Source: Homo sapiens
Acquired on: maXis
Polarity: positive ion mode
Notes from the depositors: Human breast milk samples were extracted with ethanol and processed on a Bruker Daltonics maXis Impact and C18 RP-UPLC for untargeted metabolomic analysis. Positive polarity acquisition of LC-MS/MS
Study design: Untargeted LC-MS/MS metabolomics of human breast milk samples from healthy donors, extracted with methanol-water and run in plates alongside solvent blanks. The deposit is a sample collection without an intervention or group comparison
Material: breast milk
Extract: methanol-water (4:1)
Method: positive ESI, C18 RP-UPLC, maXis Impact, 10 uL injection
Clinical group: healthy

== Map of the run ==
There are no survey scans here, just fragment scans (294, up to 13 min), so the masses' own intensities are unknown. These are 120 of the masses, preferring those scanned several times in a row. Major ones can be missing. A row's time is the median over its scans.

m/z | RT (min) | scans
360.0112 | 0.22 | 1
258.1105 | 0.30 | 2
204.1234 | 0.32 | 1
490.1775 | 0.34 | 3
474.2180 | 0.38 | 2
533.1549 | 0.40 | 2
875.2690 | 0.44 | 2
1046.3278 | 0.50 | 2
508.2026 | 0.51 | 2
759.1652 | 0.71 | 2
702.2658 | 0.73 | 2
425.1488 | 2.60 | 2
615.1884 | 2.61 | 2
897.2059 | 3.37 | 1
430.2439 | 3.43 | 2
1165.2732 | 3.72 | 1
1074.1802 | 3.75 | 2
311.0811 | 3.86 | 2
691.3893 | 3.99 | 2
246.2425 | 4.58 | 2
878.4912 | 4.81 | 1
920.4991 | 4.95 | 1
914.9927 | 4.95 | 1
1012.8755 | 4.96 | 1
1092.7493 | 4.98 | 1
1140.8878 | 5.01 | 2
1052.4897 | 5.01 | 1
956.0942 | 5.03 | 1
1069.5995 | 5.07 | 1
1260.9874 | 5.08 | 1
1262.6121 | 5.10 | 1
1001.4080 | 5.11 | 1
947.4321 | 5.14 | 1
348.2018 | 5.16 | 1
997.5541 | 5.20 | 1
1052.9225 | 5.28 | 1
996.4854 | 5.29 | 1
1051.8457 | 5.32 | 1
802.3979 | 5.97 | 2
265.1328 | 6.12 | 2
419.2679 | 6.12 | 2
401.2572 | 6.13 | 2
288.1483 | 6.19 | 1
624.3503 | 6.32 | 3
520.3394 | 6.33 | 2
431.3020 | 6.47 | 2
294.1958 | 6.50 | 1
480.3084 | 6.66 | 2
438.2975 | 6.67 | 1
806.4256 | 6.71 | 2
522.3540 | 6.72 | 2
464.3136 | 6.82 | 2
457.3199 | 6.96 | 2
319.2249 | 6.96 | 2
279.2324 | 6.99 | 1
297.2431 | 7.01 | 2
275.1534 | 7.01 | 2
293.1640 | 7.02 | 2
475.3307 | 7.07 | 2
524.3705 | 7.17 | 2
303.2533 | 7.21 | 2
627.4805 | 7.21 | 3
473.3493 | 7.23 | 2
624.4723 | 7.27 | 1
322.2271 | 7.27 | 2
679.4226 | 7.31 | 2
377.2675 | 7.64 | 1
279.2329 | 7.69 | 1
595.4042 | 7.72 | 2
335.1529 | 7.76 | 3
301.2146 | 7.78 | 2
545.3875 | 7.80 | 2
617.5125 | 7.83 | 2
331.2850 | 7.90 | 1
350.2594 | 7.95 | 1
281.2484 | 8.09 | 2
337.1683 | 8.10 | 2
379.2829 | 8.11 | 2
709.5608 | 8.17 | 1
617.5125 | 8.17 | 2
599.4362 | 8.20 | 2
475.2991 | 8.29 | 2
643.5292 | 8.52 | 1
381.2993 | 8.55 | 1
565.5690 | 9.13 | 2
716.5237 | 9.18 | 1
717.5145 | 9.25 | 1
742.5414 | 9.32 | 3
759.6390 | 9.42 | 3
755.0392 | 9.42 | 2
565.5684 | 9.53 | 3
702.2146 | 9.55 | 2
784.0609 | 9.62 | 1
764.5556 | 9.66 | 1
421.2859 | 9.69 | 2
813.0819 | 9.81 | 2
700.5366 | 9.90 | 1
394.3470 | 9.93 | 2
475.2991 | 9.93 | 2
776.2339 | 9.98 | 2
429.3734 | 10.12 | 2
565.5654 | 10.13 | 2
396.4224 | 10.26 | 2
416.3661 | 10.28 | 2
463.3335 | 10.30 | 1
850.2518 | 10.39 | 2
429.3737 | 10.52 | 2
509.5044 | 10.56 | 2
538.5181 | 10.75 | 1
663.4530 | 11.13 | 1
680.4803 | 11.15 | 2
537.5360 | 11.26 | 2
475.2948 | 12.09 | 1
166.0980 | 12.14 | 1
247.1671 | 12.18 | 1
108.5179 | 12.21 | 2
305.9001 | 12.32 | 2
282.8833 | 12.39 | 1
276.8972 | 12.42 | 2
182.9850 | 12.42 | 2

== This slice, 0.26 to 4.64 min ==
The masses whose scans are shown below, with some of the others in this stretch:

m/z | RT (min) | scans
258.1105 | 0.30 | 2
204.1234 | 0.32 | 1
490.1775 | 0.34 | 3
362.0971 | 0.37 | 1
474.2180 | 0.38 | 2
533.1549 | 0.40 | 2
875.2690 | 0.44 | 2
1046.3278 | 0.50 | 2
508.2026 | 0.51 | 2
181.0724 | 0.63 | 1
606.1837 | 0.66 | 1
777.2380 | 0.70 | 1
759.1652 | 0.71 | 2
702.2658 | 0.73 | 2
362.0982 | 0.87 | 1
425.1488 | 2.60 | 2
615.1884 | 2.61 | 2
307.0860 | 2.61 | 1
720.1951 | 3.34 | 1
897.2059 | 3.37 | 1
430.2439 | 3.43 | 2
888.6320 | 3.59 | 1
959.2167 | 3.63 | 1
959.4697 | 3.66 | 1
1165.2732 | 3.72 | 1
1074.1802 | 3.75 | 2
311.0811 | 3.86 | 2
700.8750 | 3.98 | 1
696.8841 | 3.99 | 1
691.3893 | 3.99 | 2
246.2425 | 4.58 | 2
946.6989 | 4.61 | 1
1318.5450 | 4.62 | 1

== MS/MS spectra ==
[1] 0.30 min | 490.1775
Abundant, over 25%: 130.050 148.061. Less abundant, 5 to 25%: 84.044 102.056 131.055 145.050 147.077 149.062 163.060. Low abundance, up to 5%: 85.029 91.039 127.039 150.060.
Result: Probably not a sample metabolite as such: magnesium adduct ion, MgC17H30N4O11+. (p = 0.56)

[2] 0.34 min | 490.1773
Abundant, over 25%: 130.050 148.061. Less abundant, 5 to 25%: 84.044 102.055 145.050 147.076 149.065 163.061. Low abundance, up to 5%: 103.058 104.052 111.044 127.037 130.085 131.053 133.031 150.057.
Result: Probably not a sample metabolite as such: magnesium adduct ion, MgC17H30N4O11+. (p = 0.56)

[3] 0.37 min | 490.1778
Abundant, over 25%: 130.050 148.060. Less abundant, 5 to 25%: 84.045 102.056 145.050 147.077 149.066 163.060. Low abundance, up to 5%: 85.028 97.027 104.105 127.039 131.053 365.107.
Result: Probably not a sample metabolite as such: magnesium adduct ion, MgC17H30N4O11+. (p = 0.56)

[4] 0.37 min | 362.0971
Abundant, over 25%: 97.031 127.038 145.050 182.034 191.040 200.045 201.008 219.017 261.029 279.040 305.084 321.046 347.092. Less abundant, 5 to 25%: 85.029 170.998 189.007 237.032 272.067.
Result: Losses from the precursor: C6H10O5 to 200.045, C6H12O6 to 182.034. Small ions: 85.029 C4H5O2+.

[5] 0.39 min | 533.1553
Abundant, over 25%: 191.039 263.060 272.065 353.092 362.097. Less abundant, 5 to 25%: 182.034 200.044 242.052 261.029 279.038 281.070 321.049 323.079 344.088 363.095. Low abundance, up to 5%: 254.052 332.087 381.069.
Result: Losses from the precursor: C6H12O6 to 353.092. Tentative formulas, best first: C20H29N4O11S+, score 0.15.

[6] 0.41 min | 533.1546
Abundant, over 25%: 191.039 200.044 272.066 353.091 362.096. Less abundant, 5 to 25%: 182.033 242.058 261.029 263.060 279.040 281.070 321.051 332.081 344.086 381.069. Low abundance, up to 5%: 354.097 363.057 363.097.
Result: Losses from the precursor: C6H12O6 to 353.091. Tentative formulas, best first: C20H29N4O11S+, score 0.14.

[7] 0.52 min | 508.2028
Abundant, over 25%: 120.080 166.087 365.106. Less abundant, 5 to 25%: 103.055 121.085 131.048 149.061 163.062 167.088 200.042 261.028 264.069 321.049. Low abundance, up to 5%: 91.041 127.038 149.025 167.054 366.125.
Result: Small ions: 120.080 C8H10N+, 103.055 C8H7+. Often a marker: 120.080 (phenylalanine immonium); isomers are possible.

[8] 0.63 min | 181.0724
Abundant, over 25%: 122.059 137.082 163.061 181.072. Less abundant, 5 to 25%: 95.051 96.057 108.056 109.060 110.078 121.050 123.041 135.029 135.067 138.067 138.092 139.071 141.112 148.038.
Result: Tentatively Theobromine, Cn1cnc2c1c(=O)[nH]c(=O)n2C (C7H8N4O2, [M+H]+). (p = 0.58).
Assigned peaks: 181.072 C7H9N4O2+ (precursor); 148.038 C6H4N4O+•; 138.067 C6H8N3O+ (HNCO lost); 137.082 C6H9N4+ (CO2 lost); 135.067 C6H7N4+ (CH2O2 lost); 122.059 C5H6N4+•; 121.050 C5H5N4+ (C2H4O2 lost); 108.056 C5H6N3+ (C2H3NO2 lost)
Ranked candidates for C7H8N4O2 [M+H]+: Theobromine, Cn1cnc2c1c(=O)[nH]c(=O)n2C (0.58); none of these (0.42)

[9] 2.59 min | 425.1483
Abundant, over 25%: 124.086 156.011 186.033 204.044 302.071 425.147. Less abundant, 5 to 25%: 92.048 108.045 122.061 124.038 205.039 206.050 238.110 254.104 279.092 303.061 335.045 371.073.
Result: Small ions: 122.061 C7H8NO+, 108.045 C6H6NO+.

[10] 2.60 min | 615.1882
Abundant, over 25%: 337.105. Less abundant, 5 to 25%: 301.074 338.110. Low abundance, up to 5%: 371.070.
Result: Tentative formulas, best first: C22H35N2O18+, score 0.14.

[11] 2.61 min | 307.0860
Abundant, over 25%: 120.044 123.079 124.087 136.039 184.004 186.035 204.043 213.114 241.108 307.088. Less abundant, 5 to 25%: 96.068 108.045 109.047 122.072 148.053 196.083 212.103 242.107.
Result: Ion formula C13H15N4O3S+; adduct and structure open. (p = 1.00). Class: Benzene and substituted derivatives.
Assigned peaks: 307.088 C13H15N4O3S+ (precursor); 213.114 C12H13N4+ (CH2O3S lost); 186.035 C8H10O3S+•; 136.039 C5H4N4O+•; 124.087 C6H10N3+; 123.079 C6H9N3+•; 122.072 C6H8N3+; 120.044 C5H4N4+•; 108.045 C6H6NO+

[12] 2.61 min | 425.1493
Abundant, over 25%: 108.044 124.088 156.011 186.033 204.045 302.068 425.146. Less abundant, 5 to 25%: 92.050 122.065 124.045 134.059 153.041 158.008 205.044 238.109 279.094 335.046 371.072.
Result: Small ions: 92.050 C6H6N+. Tentative formulas, best first: C18H25N4O6S+, score 0.13.

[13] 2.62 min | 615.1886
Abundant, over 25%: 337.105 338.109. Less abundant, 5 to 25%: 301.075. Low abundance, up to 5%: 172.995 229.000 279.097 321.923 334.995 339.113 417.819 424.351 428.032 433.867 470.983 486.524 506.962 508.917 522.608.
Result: No confident match or formula.

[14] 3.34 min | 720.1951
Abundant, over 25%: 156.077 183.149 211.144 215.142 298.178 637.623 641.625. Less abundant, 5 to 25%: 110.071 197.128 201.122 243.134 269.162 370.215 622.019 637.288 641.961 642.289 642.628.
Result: Small ions: 156.077 C6H10N3O2+, 110.071 C5H8N3+. Often a marker: 110.071 (histidine immonium); isomers are possible.

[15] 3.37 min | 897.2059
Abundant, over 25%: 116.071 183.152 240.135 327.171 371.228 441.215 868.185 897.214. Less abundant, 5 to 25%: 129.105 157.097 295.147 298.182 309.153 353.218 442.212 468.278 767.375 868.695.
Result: Small ions: 116.071 C5H10NO2+.

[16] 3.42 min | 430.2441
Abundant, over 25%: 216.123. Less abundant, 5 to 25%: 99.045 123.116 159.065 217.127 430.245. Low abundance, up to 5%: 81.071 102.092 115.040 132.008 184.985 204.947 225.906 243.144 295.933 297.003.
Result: Ion formula probably C21H36NO8+. This scan alone may not settle the call. (p = 0.79).
Assigned peaks: 430.245 C21H36NO8+ (precursor); 216.123 C10H18NO4+; 159.065 C7H11O4+; 123.116 C9H15+; 115.040 C5H7O3+; 99.045 C5H7O2+

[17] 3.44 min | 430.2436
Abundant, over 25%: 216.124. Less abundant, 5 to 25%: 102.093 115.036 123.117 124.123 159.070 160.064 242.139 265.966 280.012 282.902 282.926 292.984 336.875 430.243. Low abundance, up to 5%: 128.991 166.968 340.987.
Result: Ion formula probably C21H36NO8+. (p = 0.54).
Assigned peaks: 430.243 C21H36NO8+ (precursor); 242.139 C12H20NO4+; 216.124 C10H18NO4+; 123.117 C9H15+

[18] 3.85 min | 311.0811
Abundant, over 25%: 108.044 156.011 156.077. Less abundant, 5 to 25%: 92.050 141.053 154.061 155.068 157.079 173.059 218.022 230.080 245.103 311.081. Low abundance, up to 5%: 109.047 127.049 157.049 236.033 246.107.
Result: Likely Sulfadimethoxine, COc1cc(NS(=O)(=O)c2ccc(N)cc2)nc(OC)n1 (C12H14N4O4S, [M+H]+). (p = 0.78). Class: Benzene and substituted derivatives.
Assigned peaks: 311.081 C12H15N4O4S+ (precursor); 245.103 C12H13N4O2+ (H2O2S lost); 173.059 C9H7N3O+•; 156.077 C6H10N3O2+ (piece *Nc1cc(OC)nc(OC)n1); 156.011 C6H6NO2S+ (piece *S(=O)(=O)c1ccc(N)cc1); 108.044 C6H6NO+; 92.050 C6H6N+ (piece *c1ccc(N)cc1)
Ranked candidates for C12H14N4O4S [M+H]+: Sulfadimethoxine, COc1cc(NS(=O)(=O)c2ccc(N)cc2)nc(OC)n1 (0.78); sulphamoprine, COc1cc(OC)nc(NS(=O)(=O)c2ccc(N)cc2)n1 (0.09); Sulfadoxine, COc1ncnc(NS(=O)(=O)c2ccc(N)cc2)c1OC (0.05); none of these (0.08)

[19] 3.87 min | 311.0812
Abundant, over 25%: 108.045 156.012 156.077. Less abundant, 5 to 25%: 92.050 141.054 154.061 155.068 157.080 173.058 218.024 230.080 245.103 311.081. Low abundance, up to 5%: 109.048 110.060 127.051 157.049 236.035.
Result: Likely Sulfadimethoxine, COc1cc(NS(=O)(=O)c2ccc(N)cc2)nc(OC)n1 (C12H14N4O4S, [M+H]+). (p = 0.79). Class: Benzene and substituted derivatives.
Assigned peaks: 311.081 C12H15N4O4S+ (precursor); 218.024 C6H8N3O4S+ (piece *S(=O)(=O)Nc1cc(OC)nc(OC)n1); 173.058 C9H7N3O+•; 156.077 C6H10N3O2+ (piece *Nc1cc(OC)nc(OC)n1); 156.012 C6H6NO2S+ (piece *S(=O)(=O)c1ccc(N)cc1); 154.061 C6H8N3O2+ (piece *Nc1cc(OC)nc(OC)n1); 127.051 C5H7N2O2+; 108.045 C6H6NO+; 92.050 C6H6N+ (piece *c1ccc(N)cc1)
Ranked candidates for C12H14N4O4S [M+H]+: Sulfadimethoxine, COc1cc(NS(=O)(=O)c2ccc(N)cc2)nc(OC)n1 (0.79); sulphamoprine, COc1cc(OC)nc(NS(=O)(=O)c2ccc(N)cc2)n1 (0.09); Sulfadoxine, COc1ncnc(NS(=O)(=O)c2ccc(N)cc2)c1OC (0.05); none of these (0.07)

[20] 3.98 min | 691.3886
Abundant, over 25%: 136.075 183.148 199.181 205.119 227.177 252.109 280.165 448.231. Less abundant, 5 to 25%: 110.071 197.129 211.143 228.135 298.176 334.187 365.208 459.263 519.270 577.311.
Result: Small ions: 110.071 C5H8N3+. Often a marker: 110.071 (histidine immonium); isomers are possible.

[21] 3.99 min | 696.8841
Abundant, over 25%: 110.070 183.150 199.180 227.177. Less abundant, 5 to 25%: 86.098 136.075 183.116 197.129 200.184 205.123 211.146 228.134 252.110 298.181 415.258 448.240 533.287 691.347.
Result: Small ions: 86.098 C5H12N+. Often a marker: 86.098 (leucine or isoleucine immonium); isomers are possible.

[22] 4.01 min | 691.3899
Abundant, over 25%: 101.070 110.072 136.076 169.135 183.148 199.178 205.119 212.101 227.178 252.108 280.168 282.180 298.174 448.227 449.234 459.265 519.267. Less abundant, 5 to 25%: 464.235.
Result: Small ions: 169.135 C9H17N2O+, 110.072 C5H8N3+. Often a marker: 110.072 (histidine immonium); isomers are possible.

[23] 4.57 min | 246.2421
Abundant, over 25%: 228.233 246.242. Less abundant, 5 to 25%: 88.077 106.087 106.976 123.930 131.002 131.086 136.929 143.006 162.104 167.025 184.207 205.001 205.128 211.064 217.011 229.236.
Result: Ion formula C14H32NO2+; adduct and structure open.

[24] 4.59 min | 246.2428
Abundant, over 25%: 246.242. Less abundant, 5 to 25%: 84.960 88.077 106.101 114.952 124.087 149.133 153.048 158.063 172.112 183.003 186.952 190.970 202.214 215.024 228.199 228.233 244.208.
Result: Ion formula C14H32NO2+; adduct and structure open.

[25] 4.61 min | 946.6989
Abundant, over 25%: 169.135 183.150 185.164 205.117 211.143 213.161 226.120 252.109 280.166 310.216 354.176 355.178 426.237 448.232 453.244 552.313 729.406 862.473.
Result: Small ions: 169.135 C9H17N2O+.

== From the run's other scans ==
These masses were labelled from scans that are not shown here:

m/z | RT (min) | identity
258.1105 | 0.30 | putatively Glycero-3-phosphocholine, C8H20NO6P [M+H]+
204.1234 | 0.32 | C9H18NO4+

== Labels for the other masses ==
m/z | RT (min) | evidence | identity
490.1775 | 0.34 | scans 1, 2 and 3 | probably a magnesium adduct ion
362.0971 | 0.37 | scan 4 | not assigned
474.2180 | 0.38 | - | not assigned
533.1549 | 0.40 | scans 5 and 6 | not assigned
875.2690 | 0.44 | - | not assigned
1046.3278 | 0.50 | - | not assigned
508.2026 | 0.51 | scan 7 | not assigned
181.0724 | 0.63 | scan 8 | tentatively Theobromine, C7H8N4O2 [M+H]+
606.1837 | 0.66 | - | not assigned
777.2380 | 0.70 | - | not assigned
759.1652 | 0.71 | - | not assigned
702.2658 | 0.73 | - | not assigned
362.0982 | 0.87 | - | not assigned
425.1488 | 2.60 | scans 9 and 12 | not assigned
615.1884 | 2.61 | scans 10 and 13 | not assigned
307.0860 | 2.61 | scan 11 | C13H15N4O3S+
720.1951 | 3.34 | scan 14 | not assigned
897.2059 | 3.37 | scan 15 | not assigned
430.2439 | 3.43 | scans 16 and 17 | tentatively C21H36NO8+
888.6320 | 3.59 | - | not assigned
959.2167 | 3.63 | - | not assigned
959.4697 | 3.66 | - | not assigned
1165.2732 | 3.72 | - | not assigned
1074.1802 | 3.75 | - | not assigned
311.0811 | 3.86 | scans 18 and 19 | likely Sulfadimethoxine, C12H14N4O4S [M+H]+, often an added standard
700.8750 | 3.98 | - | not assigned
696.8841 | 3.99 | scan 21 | not assigned
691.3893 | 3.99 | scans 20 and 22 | not assigned
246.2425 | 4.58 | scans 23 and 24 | probably C14H32NO2+
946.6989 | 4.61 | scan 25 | not assigned
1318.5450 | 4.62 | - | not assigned